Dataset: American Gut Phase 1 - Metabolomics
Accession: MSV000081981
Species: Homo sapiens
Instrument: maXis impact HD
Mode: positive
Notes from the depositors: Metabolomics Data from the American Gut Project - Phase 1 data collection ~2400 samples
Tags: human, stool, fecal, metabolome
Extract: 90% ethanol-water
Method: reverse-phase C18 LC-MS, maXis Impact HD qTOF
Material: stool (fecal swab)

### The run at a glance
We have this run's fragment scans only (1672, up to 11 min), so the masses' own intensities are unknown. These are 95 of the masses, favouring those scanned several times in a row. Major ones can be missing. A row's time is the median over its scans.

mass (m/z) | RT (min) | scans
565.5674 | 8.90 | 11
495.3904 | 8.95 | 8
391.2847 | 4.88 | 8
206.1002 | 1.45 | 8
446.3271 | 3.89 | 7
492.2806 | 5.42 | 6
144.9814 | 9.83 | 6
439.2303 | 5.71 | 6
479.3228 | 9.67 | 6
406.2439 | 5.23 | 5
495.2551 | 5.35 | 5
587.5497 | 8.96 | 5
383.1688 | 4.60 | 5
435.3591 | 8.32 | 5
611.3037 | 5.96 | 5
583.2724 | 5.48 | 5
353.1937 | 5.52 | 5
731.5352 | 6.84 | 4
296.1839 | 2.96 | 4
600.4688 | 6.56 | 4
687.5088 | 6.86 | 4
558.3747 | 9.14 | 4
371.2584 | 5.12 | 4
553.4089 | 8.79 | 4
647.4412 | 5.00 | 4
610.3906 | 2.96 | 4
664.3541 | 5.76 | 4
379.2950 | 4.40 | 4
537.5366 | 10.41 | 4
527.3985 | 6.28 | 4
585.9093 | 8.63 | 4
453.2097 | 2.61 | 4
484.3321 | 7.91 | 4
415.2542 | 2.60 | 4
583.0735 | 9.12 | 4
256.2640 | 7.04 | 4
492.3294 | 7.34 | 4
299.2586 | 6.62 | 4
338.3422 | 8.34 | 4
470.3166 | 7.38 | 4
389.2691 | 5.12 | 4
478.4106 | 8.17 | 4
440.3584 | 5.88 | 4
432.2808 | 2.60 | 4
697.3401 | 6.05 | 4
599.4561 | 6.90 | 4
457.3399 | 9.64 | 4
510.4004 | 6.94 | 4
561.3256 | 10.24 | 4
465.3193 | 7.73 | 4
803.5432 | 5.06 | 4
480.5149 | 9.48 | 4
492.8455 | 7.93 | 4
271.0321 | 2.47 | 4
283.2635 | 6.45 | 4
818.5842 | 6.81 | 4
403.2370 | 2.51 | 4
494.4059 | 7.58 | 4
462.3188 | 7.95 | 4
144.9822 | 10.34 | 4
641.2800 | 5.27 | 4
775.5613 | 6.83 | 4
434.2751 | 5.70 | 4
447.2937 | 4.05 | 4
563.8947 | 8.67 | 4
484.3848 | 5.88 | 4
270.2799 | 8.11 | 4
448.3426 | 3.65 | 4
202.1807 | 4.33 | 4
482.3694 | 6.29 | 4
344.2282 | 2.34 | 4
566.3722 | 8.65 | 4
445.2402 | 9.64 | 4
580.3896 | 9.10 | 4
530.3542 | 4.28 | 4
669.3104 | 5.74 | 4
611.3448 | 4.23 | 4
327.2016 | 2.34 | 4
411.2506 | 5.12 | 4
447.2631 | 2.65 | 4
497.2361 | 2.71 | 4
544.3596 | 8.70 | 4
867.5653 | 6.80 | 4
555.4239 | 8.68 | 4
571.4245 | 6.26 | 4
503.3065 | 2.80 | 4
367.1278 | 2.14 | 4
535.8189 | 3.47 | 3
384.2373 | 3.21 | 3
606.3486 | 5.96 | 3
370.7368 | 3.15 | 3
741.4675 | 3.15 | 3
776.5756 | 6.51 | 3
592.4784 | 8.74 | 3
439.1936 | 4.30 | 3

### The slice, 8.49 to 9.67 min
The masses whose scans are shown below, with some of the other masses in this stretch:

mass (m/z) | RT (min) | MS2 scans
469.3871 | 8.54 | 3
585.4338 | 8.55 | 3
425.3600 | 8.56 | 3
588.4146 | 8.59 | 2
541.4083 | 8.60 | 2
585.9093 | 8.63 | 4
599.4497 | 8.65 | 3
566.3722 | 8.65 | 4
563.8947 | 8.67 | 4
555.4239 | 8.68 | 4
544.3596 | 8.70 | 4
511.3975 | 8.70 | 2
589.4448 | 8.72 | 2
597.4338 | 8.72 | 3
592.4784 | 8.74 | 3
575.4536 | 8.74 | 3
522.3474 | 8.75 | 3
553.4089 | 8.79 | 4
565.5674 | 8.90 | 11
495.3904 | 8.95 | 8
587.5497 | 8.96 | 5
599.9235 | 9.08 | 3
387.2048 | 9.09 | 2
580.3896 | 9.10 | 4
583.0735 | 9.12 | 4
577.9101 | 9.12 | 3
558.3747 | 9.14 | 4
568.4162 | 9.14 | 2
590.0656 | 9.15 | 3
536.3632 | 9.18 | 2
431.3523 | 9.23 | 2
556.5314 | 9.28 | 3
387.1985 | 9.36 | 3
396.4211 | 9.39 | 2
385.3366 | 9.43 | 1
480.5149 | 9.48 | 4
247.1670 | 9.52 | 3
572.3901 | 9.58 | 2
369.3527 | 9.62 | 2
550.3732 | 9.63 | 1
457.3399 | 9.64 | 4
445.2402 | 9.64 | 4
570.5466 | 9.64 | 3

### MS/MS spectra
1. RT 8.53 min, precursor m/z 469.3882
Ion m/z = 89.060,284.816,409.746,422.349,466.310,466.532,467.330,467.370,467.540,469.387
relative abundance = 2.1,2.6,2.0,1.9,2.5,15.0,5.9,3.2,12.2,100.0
Best ion formula, uncertain: C26H54NaO5+. Another ion of the same compound would help confirm this.

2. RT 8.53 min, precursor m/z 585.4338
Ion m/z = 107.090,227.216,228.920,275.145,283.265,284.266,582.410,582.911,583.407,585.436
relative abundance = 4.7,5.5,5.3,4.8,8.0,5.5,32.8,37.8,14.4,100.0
Best ion formula, uncertain: C31H62NaO8+. This scan alone may not settle the call.

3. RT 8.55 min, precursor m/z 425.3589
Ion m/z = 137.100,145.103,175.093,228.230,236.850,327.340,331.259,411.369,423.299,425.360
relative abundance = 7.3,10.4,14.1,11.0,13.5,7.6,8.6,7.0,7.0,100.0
Best ion formula, uncertain: C24H50NaO4+. Another ion of the same compound would help confirm this.

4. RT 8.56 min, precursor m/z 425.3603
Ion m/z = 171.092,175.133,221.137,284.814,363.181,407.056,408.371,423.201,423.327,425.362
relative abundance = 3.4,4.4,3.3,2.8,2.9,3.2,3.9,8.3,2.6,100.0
Best ion formula, uncertain: C26H49O4+. This scan alone may not settle the call.

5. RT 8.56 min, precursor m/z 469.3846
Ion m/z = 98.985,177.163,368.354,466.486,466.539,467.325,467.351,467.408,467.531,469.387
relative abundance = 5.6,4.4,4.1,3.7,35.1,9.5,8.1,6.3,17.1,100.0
Best ion formula, uncertain: C26H54NaO5+. Another ion of the same compound would help confirm this.

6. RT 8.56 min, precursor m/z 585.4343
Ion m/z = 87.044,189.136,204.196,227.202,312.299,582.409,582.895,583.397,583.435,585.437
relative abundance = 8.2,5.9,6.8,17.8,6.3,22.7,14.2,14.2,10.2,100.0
Best ion formula, uncertain: C31H62NaO8+. This scan alone may not settle the call.

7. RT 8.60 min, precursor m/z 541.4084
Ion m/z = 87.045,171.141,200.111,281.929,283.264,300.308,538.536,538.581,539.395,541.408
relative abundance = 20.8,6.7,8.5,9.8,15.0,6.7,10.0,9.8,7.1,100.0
Best ion formula, uncertain: C29H58NaO7+. Another ion of the same compound would help confirm this.

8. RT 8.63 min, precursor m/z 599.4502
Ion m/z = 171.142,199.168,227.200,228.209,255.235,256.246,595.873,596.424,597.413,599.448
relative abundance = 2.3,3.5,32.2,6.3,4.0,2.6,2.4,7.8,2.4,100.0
Best ion formula, uncertain: C32H64NaO8+.
Fragment ions: 599.448 C32H64NaO8+ precursor; 227.200 C14H27O2+; 199.168 C12H23O2+

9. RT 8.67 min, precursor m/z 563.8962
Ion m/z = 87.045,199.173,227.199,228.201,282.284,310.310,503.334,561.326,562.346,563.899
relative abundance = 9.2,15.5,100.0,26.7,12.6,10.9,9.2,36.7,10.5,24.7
Small ions: 87.045 C4H7O2+.

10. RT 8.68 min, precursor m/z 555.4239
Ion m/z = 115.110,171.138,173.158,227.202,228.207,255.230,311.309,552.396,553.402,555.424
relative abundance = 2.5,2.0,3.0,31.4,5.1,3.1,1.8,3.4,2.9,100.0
Best ion formula, uncertain: C30H60NaO7+. This scan alone may not settle the call.
Fragment ions: 555.424 C30H60NaO7+ precursor; 255.230 C16H31O2+; 227.202 C14H27O2+; 171.138 C10H19O2+

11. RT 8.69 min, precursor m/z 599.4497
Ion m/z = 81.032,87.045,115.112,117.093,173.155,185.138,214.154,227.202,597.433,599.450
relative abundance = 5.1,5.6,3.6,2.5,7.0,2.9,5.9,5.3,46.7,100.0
Best ion formula, uncertain: C32H64NaO8+. Another ion of the same compound would help confirm this.

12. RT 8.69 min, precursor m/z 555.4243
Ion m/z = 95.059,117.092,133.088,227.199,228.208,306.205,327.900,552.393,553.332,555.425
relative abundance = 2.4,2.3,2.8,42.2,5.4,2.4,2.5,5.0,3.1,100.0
[M+Na]+ of C30H60O7; a weak lead is CCCCCCCCCCCC(=O)OCCOCCOCCOCCOCCOCCCCCCCC or something close to it. This scan alone may not settle the call.
Fragment ions: 555.425 C30H60NaO7+ precursor; 227.199 C14H27O2+; 117.092 C6H13O2+

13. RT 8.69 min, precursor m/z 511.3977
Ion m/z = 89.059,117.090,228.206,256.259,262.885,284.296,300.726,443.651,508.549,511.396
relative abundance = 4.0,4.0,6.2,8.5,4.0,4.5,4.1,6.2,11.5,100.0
Best ion formula, uncertain: C28H56NaO6+. This scan alone may not settle the call.

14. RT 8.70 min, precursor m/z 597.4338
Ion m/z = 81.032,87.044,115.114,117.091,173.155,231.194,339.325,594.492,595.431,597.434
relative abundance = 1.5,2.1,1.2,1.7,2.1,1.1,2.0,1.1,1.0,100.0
Best ion formula, uncertain: C32H62NaO8+. Another ion of the same compound would help confirm this.
Fragment ions: 597.434 C32H62NaO8+ precursor; 339.325 C22H43O2+; 231.194 C13H27O3+; 117.091 C6H13O2+; 87.044 C4H7O2+; 81.032 C3H6NaO+

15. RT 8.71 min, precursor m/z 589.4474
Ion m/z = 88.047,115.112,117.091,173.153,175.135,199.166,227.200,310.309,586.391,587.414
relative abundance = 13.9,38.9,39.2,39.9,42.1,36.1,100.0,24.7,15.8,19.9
Best ion formula, uncertain: C36H61O6+. This scan alone may not settle the call.

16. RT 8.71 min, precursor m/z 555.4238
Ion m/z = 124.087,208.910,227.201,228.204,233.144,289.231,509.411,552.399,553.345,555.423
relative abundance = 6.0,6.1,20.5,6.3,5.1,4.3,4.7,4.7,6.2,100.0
Ion formula C30H60NaO7+; adduct and structure open. This scan alone may not settle the call.

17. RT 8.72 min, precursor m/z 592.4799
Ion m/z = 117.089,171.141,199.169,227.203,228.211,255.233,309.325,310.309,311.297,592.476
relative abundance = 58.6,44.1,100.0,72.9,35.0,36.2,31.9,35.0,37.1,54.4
Best ion formula, uncertain: C32H66NO8+. This scan alone may not settle the call.

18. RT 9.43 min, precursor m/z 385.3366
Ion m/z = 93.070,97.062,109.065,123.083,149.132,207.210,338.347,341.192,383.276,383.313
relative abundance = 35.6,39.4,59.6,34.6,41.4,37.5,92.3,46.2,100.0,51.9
Small ions: 149.132 C11H17+, 109.065 C7H9O+, 93.070 C7H9+.

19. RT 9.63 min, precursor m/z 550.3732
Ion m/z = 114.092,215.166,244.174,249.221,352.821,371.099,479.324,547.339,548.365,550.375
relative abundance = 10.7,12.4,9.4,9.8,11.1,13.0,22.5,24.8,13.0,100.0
Small ions: 114.092 C6H12NO+.

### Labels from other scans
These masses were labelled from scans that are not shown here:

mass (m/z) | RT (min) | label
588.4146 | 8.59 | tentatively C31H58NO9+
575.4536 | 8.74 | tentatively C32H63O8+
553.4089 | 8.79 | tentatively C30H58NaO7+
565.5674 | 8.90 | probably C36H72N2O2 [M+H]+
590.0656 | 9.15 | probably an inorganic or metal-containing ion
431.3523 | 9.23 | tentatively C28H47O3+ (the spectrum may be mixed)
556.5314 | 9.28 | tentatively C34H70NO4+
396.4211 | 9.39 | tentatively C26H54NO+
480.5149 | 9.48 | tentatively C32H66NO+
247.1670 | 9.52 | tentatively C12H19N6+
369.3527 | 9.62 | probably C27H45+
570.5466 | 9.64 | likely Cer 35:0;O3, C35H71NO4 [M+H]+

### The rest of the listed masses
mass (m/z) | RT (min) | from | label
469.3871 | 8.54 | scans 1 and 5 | tentatively C26H54NaO5+
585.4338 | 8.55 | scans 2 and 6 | tentatively C31H62NaO8+
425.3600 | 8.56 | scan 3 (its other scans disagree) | tentatively C24H50NaO4+
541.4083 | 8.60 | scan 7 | tentatively C29H58NaO7+
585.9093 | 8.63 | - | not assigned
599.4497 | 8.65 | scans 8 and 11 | tentatively C32H64NaO8+
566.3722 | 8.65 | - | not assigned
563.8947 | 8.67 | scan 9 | not assigned
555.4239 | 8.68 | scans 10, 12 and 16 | tentatively CCCCCCCCCCCC(=O)OCCOCCOCCOCCOCCOCCCCCCCC or an isomer, C30H60O7 [M+Na]+, usually a lab contaminant
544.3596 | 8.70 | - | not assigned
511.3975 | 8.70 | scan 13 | tentatively C28H56NaO6+
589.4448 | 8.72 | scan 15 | tentatively C36H61O6+
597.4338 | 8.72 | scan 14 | tentatively C32H62NaO8+
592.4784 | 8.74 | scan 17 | tentatively C32H66NO8+
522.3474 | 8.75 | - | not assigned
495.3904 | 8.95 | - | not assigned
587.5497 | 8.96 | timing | probably [M+Na]+ of the molecule that gives 565.5674 (C36H72N2O2)
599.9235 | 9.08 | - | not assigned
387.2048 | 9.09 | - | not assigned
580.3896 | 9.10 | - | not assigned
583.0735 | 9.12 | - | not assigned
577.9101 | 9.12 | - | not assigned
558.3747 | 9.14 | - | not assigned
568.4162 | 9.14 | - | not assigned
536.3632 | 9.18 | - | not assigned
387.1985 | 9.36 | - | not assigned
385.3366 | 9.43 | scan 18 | not assigned
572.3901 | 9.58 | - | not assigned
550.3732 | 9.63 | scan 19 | not assigned
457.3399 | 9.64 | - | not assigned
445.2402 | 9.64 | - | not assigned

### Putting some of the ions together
- At 8.90 min, 2 masses probably come from one molecule, C36H72N2O2: 565.5674 [M+H]+ and 587.5497 [M+Na]+.